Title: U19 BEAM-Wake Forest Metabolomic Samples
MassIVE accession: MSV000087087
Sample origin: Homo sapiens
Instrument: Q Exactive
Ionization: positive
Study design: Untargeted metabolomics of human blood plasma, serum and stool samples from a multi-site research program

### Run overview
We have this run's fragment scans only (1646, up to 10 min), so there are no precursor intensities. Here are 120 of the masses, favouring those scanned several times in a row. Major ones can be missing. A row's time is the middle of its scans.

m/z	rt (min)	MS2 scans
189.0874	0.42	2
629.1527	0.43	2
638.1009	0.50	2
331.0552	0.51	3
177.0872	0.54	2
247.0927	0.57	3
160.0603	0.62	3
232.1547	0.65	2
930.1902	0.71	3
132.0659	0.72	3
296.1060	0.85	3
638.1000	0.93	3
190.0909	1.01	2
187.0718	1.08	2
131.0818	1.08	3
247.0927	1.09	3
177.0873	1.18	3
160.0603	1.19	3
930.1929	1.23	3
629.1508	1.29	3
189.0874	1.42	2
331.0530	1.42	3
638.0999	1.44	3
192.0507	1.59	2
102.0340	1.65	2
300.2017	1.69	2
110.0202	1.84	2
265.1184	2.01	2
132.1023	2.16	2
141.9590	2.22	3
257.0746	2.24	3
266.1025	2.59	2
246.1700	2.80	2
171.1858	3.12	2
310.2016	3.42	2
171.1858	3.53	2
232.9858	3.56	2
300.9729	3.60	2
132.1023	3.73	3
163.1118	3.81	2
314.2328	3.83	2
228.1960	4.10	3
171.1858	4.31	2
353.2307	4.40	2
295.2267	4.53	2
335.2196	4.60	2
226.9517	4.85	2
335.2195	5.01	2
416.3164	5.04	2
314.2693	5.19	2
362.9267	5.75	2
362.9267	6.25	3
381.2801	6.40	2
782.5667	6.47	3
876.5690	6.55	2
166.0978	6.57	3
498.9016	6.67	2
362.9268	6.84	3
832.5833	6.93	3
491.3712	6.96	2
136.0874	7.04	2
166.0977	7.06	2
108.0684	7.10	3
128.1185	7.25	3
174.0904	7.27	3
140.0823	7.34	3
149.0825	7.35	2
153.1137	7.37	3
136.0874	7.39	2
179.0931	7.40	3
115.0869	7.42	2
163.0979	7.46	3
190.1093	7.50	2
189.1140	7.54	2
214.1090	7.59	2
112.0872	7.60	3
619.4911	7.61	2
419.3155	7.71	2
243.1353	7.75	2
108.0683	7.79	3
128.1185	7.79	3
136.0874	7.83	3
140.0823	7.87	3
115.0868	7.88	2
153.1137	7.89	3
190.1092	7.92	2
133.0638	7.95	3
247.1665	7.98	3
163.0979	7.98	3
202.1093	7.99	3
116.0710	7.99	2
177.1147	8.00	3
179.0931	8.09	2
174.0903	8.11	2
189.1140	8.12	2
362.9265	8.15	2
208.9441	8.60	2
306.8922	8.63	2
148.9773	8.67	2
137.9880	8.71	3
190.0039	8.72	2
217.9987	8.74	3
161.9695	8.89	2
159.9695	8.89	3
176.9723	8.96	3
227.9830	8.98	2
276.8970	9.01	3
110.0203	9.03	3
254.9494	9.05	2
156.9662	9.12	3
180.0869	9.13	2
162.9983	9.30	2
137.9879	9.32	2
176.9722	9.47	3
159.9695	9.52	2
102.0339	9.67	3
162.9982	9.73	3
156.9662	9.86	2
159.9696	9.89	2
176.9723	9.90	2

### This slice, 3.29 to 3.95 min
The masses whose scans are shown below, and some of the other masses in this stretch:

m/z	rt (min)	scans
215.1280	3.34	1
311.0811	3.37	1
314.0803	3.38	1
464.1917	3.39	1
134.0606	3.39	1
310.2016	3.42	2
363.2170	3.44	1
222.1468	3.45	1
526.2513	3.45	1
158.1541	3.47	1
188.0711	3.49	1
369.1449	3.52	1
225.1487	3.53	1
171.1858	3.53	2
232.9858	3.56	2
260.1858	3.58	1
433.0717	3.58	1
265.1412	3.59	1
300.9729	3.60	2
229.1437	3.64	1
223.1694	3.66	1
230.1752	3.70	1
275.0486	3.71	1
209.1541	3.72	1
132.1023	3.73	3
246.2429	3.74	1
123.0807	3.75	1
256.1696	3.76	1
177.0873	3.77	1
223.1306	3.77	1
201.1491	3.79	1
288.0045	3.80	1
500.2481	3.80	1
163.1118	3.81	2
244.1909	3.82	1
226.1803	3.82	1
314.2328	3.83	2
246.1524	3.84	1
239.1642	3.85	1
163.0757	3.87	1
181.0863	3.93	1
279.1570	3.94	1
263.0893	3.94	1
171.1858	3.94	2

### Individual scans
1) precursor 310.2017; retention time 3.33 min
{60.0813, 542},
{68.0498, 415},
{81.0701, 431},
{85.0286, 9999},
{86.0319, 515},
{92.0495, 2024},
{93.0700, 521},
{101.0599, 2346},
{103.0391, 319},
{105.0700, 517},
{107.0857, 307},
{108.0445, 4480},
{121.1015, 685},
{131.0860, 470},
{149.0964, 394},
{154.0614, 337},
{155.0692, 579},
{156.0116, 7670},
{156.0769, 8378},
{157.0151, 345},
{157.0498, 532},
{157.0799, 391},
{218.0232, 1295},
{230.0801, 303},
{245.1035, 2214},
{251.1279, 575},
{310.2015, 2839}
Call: Fragments are those of a acylcarnitine. Mass fits CAR 10:3, C17H27NO4, as [M+H]+.
Peak assignments:
m/z 60.0813 C3H10N+
m/z 68.0498 C4H6N+
m/z 81.0701 C6H9+
m/z 85.0286 C4H5O2+
m/z 92.0495 C6H6N+
m/z 93.0700 C7H9+
m/z 101.0599 C5H9O2+
m/z 105.0700 C8H9+
m/z 108.0445 C6H6NO+
m/z 121.1015 C9H13+ (C8H15NO4 lost)
m/z 131.0860 C10H11+ (C7H17NO4 lost)
m/z 157.0498 C7H9O4+ (C10H19N lost)
m/z 251.1279 C14H19O4+ (C3H9N lost)
m/z 310.2015 C17H28NO4+ (precursor)

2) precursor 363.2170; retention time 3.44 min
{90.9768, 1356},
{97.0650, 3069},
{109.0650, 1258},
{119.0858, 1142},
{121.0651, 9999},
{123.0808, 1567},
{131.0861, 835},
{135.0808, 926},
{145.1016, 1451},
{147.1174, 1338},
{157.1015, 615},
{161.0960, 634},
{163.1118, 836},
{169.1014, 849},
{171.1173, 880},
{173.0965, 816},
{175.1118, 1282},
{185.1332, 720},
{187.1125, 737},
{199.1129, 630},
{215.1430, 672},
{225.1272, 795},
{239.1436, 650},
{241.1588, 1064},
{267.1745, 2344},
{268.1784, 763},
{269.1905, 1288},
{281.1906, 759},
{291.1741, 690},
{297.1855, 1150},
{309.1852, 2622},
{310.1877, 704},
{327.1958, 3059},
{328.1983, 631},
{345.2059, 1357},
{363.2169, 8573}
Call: Hydrocortisone, C21H30O5, [M+H]+, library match (level 2). SMILES CC12CCC(=O)C=C1CCC1C2C(O)CC2(C)C1CCC2(O)C(=O)CO. Class: Lipids and lipid-like molecules / Steroids and steroid derivatives.
Peak assignments:
m/z 97.0650 C6H9O+
m/z 109.0650 C7H9O+
m/z 119.0858 C9H11+
m/z 121.0651 C8H9O+
m/z 123.0808 C8H11O+
m/z 131.0861 C10H11+
m/z 135.0808 C9H11O+
m/z 145.1016 C11H13+
m/z 147.1174 C11H15+
m/z 157.1015 C12H13+
m/z 161.0960 C11H13O+
m/z 163.1118 C11H15O+
m/z 169.1014 C13H13+ (C8H18O5 lost)
m/z 171.1173 C13H15+ (C8H16O5 lost)
m/z 173.0965 C12H13O+ (C9H18O4 lost)
m/z 175.1118 C12H15O+ (C9H16O4 lost)
m/z 185.1332 C14H17+ (C7H14O5 lost)
m/z 187.1125 C13H15O+ (C8H16O4 lost)
m/z 241.1588 C17H21O+ (C4H10O4 lost)
m/z 267.1745 C19H23O+
m/z 269.1905 C19H25O+ (C2H6O4 lost)
m/z 281.1906 C20H25O+
m/z 291.1741 C21H23O+
m/z 297.1855 C20H25O2+
m/z 309.1852 C21H25O2+ (3 H2O lost)
m/z 327.1958 C21H27O3+ (2 H2O lost)
m/z 345.2059 C21H29O4+ (H2O lost)
m/z 363.2169 C21H31O5+ (precursor)

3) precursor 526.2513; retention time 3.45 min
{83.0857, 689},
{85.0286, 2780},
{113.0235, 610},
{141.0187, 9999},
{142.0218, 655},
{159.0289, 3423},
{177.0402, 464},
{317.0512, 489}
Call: C22H40NO13+; most likely C22H36O13 as [M+NH4]+. No structure assigned. Confidence 0.95.
Peak assignments:
m/z 83.0857 C6H11+
m/z 85.0286 C4H5O2+
m/z 113.0235 C5H5O3+
m/z 141.0187 C6H5O4+
m/z 159.0289 C6H7O5+
m/z 177.0402 C6H9O6+

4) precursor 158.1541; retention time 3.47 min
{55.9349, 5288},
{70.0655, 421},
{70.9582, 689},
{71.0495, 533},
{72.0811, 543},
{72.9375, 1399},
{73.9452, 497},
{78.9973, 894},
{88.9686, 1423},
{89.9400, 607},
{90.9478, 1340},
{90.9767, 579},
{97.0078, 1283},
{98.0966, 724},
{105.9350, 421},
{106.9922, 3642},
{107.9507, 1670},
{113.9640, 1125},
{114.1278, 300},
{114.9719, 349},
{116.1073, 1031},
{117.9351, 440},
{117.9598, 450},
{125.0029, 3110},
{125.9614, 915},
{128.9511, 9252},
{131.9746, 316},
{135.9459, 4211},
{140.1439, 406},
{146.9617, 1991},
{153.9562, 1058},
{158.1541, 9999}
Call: Tentative composition C9H20NO+. This spectrum alone may not be enough to confirm it. Much of the strong signal is not assigned to this ion.

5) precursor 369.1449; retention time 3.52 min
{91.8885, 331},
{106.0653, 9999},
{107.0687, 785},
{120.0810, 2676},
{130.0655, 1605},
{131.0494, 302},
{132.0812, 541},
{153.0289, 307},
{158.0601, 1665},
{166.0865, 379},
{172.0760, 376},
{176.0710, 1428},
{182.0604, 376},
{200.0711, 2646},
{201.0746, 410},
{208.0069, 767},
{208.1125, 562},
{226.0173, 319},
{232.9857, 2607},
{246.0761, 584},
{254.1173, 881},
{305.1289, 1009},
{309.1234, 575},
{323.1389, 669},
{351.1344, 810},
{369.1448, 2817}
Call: C20H21N2O5+; most likely C20H20N2O5 as [M+H]+. No structure assigned. Confidence 0.97. Class: Carboxylic acids and derivatives.
Peak assignments:
m/z 106.0653 C7H8N+
m/z 120.0810 C8H10N+
m/z 130.0655 C9H8N+
m/z 132.0812 C9H10N+
m/z 158.0601 C10H8NO+
m/z 176.0710 C10H10NO2+ (C10H11NO3 lost)
m/z 200.0711 C12H10NO2+ (C8H11NO3 lost)
m/z 208.1125 C15H14N+ (C5H7NO5 lost)
m/z 246.0761 C13H12NO4+ (C7H9NO lost)
m/z 254.1173 C16H16NO2+ (C4H5NO3 lost)
m/z 305.1289 C19H17N2O2+ (CH2O2 + H2O lost)
m/z 309.1234 C18H17N2O3+ (C2H4O2 lost)
m/z 323.1389 C19H19N2O3+ (CH2O2 lost)
m/z 351.1344 C20H19N2O4+ (H2O lost)
m/z 369.1448 C20H21N2O5+ (precursor)
Candidates for C20H20N2O5 [M+H]+, with the chance of each:
0.13 O=C(O)CC(N=Cc1ccccc1)C(=O)NC(Cc1ccccc1)C(=O)O (in silico)
0.05 O=C(O)CC1NC(c2ccccc2)N(C(Cc2ccccc2)C(=O)O)C1=O (in silico)
0.82 none of these

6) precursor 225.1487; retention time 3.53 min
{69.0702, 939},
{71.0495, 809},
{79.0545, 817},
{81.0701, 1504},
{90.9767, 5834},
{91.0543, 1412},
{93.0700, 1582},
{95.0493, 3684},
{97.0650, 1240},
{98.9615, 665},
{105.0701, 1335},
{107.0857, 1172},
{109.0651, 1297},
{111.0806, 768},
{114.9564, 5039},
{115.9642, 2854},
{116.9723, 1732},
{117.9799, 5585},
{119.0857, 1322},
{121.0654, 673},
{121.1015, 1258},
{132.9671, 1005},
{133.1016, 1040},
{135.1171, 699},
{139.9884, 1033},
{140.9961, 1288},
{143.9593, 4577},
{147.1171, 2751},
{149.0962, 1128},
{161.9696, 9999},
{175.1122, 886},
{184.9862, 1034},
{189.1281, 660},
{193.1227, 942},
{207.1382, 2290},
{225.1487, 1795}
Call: Composition C13H21O3+; not identified further. This scan alone may not settle the call. Much of the strong signal is not assigned to this ion.

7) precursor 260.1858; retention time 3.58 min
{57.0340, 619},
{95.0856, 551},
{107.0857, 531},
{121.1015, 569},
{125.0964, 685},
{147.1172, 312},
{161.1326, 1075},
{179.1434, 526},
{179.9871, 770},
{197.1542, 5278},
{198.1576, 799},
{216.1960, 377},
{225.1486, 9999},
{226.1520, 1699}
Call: C13H26NO4+; most likely C13H22O4 as [M+NH4]+. No structure assigned. Confidence 0.96.
Peak assignments:
m/z 57.0340 C3H5O+
m/z 95.0856 C7H11+ (C6H15NO4 lost)
m/z 107.0857 C8H11+
m/z 121.1015 C9H13+
m/z 125.0964 C8H13O+ (C5H13NO3 lost)
m/z 161.1326 C12H17+
m/z 179.1434 C12H19O+
m/z 197.1542 C12H21O2+ (CH5NO2 lost)
m/z 225.1486 C13H21O3+ (H2O + NH3 lost)

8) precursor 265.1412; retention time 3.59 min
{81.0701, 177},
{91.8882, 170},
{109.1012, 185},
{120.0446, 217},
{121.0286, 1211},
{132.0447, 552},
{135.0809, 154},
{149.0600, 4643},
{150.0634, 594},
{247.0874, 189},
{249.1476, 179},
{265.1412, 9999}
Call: Elutes with scan 7, and the two masses fit one molecule, C13H22O4, as [M+NH4]+ there and [M+Na]+ here. So this ion is probably C13H22NaO4+.

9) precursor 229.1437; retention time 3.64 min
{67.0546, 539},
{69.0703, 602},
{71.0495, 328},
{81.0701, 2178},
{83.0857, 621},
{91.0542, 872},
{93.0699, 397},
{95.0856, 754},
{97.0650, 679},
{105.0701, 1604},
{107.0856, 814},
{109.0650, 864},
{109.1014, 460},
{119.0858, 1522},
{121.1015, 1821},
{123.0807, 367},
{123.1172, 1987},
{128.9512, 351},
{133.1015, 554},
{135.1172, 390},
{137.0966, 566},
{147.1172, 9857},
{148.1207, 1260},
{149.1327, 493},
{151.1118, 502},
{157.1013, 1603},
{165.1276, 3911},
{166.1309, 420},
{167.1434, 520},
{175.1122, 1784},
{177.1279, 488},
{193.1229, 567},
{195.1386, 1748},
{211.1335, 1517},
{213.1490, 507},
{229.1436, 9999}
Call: C12H20O4, [M+H]+: FA 12:2;O2 or an isomer (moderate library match). Compound class: fatty acid.
Peak assignments:
m/z 67.0546 C5H7+ (C7H14O4 lost)
m/z 69.0703 C5H9+ (C7H12O4 lost)
m/z 71.0495 C4H7O+ (C8H14O3 lost)
m/z 81.0701 C6H9+ (C6H12O4 lost)
m/z 83.0857 C6H11+ (C6H10O4 lost)
m/z 91.0542 C7H7+
m/z 93.0699 C7H9+ (C5H12O4 lost)
m/z 95.0856 C7H11+ (C5H10O4 lost)
m/z 97.0650 C6H9O+ (C6H12O3 lost)
m/z 105.0701 C8H9+
m/z 107.0856 C8H11+ (C4H10O4 lost)
m/z 109.0650 C7H9O+ (C5H12O3 lost)
m/z 109.1014 C8H13+ (C4H8O4 lost)
m/z 119.0858 C9H11+
m/z 121.1015 C9H13+ (C3H8O4 lost)
m/z 123.0807 C8H11O+ (C4H10O3 lost)
m/z 123.1172 C9H15+ (C3H6O4 lost)
m/z 133.1015 C10H13+
m/z 147.1172 C11H15+
m/z 157.1013 C12H13+
m/z 165.1276 C11H17O+ (CH2O2 + H2O lost)
m/z 175.1122 C12H15O+ (3 H2O lost)
m/z 193.1229 C12H17O2+ (2 H2O lost)
m/z 229.1436 C12H21O4+ (precursor)

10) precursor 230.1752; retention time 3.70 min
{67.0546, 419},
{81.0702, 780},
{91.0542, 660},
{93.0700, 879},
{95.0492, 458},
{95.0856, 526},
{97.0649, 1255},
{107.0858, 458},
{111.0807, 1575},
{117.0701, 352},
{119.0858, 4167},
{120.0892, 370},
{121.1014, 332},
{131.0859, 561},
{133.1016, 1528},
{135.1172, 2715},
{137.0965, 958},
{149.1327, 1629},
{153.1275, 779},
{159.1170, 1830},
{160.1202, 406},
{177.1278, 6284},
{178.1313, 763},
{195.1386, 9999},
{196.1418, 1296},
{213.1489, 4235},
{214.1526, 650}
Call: Composition C12H24NO3+; not identified further. Confidence 1.00.
Peak assignments:
m/z 67.0546 C5H7+ (C7H17NO3 lost)
m/z 81.0702 C6H9+ (C6H15NO3 lost)
m/z 91.0542 C7H7+
m/z 93.0700 C7H9+
m/z 95.0492 C6H7O+
m/z 95.0856 C7H11+ (C5H13NO3 lost)
m/z 97.0649 C6H9O+ (C6H15NO2 lost)
m/z 107.0858 C8H11+
m/z 111.0807 C7H11O+ (C5H13NO2 lost)
m/z 119.0858 C9H11+
m/z 131.0859 C10H11+
m/z 133.1016 C10H13+
m/z 135.1172 C10H15+
m/z 137.0965 C9H13O+
m/z 149.1327 C11H17+
m/z 153.1275 C10H17O+ (C2H7NO2 lost)
m/z 159.1170 C12H15+
m/z 177.1278 C12H17O+ (2 H2O + NH3 lost)
m/z 195.1386 C12H19O2+ (H2O + NH3 lost)
m/z 213.1489 C12H21O3+ (NH3 lost)

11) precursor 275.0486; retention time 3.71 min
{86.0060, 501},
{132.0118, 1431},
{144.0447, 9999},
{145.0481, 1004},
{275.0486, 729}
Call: C13H11N2O3S+; most likely C13H10N2O3S as [M+H]+. No structure assigned. Confidence 0.98.
Peak assignments:
m/z 86.0060 C3H4NS+ (C10H7NO3 lost)
m/z 132.0118 C4H6NO2S+ (C9H5NO lost)
m/z 144.0447 C9H6NO+ (C4H5NO2S lost)
m/z 275.0486 C13H11N2O3S+ (precursor)
Candidates for C13H10N2O3S [M+H]+, with the chance of each:
0.49 Indolokine A4, O=C(C1=NC(C(=O)O)CS1)c1c[nH]c2ccccc12
0.51 none of these

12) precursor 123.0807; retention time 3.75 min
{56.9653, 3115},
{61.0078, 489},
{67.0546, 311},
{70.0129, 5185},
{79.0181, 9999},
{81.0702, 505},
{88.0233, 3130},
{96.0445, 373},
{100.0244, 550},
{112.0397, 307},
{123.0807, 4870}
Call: C8H11O+; most likely C8H10O as [M+H]+. No structure assigned.

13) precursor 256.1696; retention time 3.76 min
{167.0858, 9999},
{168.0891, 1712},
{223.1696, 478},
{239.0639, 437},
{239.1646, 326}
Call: Composition C17H22NO+; not identified further. Confidence 1.00. Class: Benzene and substituted derivatives.
Peak assignments:
m/z 167.0858 C13H11+ (C4H11NO lost)

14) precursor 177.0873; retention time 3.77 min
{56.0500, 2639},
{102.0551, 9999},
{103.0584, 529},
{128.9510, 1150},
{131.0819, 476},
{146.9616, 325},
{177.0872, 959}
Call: [M+H]+ of C6H12N2O4, probably Ethylenediaminediacetic acid, O=C(O)CNCCNCC(=O)O. Confidence 0.71. Class: Carboxylic acids and derivatives.
Peak assignments:
m/z 56.0500 C3H6N+ (C3H7NO4 lost)
m/z 102.0551 C4H8NO2+ (*CCNCC(=O)O)
m/z 131.0819 C5H11N2O2+ (CH2O2 lost)
m/z 177.0872 C6H13N2O4+ (precursor)
Candidates for C6H12N2O4 [M+H]+, with the chance of each:
0.71 Ethylenediaminediacetic acid, O=C(O)CNCCNCC(=O)O
0.11 2-[2-aminoethyl(carboxymethyl)amino]acetic acid, NCCN(CC(=O)O)CC(=O)O
0.18 none of these

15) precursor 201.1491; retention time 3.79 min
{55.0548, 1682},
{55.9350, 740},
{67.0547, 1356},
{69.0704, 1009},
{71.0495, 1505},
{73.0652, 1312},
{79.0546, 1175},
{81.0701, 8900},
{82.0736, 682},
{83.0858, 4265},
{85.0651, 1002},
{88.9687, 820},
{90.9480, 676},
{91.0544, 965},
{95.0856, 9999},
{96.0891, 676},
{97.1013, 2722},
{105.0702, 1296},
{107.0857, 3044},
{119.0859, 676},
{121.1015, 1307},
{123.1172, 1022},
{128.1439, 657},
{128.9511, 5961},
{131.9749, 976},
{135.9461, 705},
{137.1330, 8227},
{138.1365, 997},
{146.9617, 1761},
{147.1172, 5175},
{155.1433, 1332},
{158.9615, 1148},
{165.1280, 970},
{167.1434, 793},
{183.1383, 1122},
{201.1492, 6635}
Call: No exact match. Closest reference: Brassylic acid, O=C(O)CCCCCCCCCCCC(=O)O ([M+H-H2O]+ 227.1642), shifted by -26.0157 (-C2H2). Ion formula C11H21O3+. The scaffold is a hypothesis.
Peak assignments:
m/z 55.0548 C4H7+ (C7H14O3 lost)
m/z 67.0547 C5H7+ (C6H14O3 lost)
m/z 69.0704 C5H9+ (C6H12O3 lost)
m/z 71.0495 C4H7O+ (C7H14O2 lost)
m/z 73.0652 C4H9O+ (C7H12O2 lost)
m/z 79.0546 C6H7+
m/z 81.0701 C6H9+ (C5H12O3 lost)
m/z 83.0858 C6H11+ (C5H10O3 lost)
m/z 85.0651 C5H9O+ (C6H12O2 lost)
m/z 91.0544 C7H7+
m/z 95.0856 C7H11+ (C4H10O3 lost)
m/z 97.1013 C7H13+ (C4H8O3 lost)
m/z 105.0702 C8H9+
m/z 107.0857 C8H11+
m/z 119.0859 C9H11+
m/z 121.1015 C9H13+
m/z 123.1172 C9H15+ (C2H6O3 lost)
m/z 137.1330 C10H17+ (CH2O2 + H2O lost)
m/z 147.1172 C11H15+ (3 H2O lost)
m/z 155.1433 C10H19O+ (CH2O2 lost)
m/z 165.1280 C11H17O+ (2 H2O lost)
m/z 183.1383 C11H19O2+ (H2O lost)
m/z 201.1492 C11H21O3+ (precursor)

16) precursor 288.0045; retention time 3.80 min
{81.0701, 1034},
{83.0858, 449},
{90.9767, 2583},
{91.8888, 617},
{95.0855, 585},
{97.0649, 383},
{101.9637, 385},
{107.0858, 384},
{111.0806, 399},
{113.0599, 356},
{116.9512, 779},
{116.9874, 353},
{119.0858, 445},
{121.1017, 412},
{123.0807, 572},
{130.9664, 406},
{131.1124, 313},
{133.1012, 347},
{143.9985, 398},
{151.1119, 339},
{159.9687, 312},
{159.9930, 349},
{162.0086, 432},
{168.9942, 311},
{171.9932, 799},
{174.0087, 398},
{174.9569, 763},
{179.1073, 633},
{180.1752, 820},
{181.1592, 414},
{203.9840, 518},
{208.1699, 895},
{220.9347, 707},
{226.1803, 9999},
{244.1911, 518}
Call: Fragments with one fitting formula: 81.0701 C6H9+. Formula: undetermined. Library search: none.

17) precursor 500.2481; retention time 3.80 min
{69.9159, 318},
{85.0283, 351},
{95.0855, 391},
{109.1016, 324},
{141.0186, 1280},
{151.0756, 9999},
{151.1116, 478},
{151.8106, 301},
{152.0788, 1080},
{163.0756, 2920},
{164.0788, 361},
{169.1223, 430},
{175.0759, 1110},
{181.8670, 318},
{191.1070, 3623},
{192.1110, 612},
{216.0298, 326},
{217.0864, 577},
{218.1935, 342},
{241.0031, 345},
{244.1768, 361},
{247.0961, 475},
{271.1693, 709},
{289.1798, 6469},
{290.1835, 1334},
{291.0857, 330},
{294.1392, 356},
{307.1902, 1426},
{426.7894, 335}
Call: C24H38NO10+; most likely C24H34O10 as [M+NH4]+. No structure assigned. Confidence 0.97.
Peak assignments:
m/z 141.0186 C6H5O4+
m/z 151.0756 C9H11O2+
m/z 151.1116 C10H15O+
m/z 163.0756 C10H11O2+
m/z 169.1223 C10H17O2+
m/z 175.0759 C11H11O2+
m/z 191.1070 C12H15O2+
m/z 217.0864 C13H13O3+
m/z 247.0961 C14H15O4+
m/z 271.1693 C18H23O2+
m/z 289.1798 C18H25O3+
m/z 307.1902 C18H27O4+ (C6H11NO6 lost)

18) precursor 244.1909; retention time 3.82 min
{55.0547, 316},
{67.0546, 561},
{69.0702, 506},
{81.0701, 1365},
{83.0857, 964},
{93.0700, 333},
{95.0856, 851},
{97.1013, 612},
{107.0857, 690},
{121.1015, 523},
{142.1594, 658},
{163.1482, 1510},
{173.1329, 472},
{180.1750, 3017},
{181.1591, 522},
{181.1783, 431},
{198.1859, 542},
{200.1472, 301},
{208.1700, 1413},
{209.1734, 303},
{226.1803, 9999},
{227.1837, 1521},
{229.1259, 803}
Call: C13H26NO3+; most likely C13H25NO3 as [M+H]+. No structure assigned. Confidence 0.97. Class: Fatty Acyls.
Peak assignments:
m/z 67.0546 C5H7+ (C8H19NO3 lost)
m/z 69.0702 C5H9+ (C8H17NO3 lost)
m/z 81.0701 C6H9+ (C7H17NO3 lost)
m/z 83.0857 C6H11+ (C7H15NO3 lost)
m/z 95.0856 C7H11+ (C6H15NO3 lost)
m/z 97.1013 C7H13+ (C6H13NO3 lost)
m/z 107.0857 C8H11+
m/z 121.1015 C9H13+
m/z 142.1594 C9H20N+ (C4H6O3 lost)
m/z 163.1482 C12H19+
m/z 173.1329 C13H17+
m/z 180.1750 C12H22N+ (CH2O2 + H2O lost)
m/z 181.1591 C12H21O+ (CH5NO2 lost)
m/z 198.1859 C12H24NO+ (CH2O2 lost)
m/z 208.1700 C13H22NO+ (2 H2O lost)
m/z 226.1803 C13H24NO2+ (H2O lost)
Candidates for C13H25NO3 [M+H]+, with the chance of each:
0.21 13-amino-13-oxotridecanoic acid, NC(=O)CCCCCCCCCCCC(=O)O (in silico)
0.79 none of these

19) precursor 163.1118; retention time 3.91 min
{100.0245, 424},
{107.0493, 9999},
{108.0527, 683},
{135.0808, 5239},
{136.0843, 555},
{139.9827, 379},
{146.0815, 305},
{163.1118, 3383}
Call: Composition C11H15O+; not identified further. This scan alone may not settle the call. Confidence 0.93.
Peak assignments:
m/z 107.0493 C7H7O+ (C4H8 lost)
m/z 135.0808 C9H11O+ (C2H4 lost)
m/z 163.1118 C11H15O+ (precursor)

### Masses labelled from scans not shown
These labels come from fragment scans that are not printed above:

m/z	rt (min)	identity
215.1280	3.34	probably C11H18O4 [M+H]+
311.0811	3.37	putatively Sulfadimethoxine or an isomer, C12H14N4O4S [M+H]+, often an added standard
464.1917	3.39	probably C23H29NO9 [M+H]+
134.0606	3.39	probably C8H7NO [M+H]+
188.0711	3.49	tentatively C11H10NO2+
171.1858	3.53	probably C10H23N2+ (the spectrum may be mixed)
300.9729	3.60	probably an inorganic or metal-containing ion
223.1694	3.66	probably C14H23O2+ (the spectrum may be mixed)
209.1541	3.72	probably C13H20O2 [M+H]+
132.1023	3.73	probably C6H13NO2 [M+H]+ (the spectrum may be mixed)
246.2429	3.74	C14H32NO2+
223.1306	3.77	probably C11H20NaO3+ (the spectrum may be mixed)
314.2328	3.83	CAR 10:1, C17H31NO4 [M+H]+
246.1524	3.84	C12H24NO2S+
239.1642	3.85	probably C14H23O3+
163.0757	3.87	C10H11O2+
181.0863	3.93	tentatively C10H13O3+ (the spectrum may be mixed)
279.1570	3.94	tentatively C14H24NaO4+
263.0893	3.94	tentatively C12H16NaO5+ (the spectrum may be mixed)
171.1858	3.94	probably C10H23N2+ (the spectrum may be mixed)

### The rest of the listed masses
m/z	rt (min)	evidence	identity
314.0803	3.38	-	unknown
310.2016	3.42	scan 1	CAR 10:3, C17H27NO4 [M+H]+
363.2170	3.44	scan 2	putatively Hydrocortisone, C21H30O5 [M+H]+
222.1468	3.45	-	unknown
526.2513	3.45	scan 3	probably C22H36O13 [M+NH4]+
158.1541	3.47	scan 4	tentatively C9H20NO+ (the spectrum may be mixed)
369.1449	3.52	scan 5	probably C20H20N2O5 [M+H]+
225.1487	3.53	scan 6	probably C13H21O3+ (the spectrum may be mixed)
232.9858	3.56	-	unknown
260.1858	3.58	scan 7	probably C13H22O4 [M+NH4]+
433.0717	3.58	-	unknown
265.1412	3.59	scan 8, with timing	probably [M+Na]+ of the molecule that gives 260.1858 (C13H22O4)
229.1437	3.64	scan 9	tentatively FA 12:2;O2 or an isomer, C12H20O4 [M+H]+
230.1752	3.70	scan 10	C12H24NO3+
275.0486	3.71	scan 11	probably C13H10N2O3S [M+H]+
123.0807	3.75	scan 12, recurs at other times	probably C8H10O [M+H]+ (perhaps background, or a peak's tail)
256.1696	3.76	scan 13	C17H22NO+
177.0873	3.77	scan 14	likely Ethylenediaminediacetic acid, C6H12N2O4 [M+H]+
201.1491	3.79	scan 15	C11H21O3+
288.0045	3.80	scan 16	unknown
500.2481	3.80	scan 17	probably C24H34O10 [M+NH4]+
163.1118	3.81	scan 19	probably C11H15O+
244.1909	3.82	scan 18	probably C13H25NO3 [M+H]+
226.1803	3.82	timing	probably [M+H-H2O]+ of the molecule that gives 244.1909 (C13H25NO3)

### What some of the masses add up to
- At 3.58 min, 2 masses probably come from one molecule, C13H22O4: 260.1858 [M+NH4]+ and 265.1412 [M+Na]+.
- At 3.82 min, 2 masses probably come from one molecule, C13H25NO3: 244.1909 [M+H]+ and 226.1803 [M+H-H2O]+.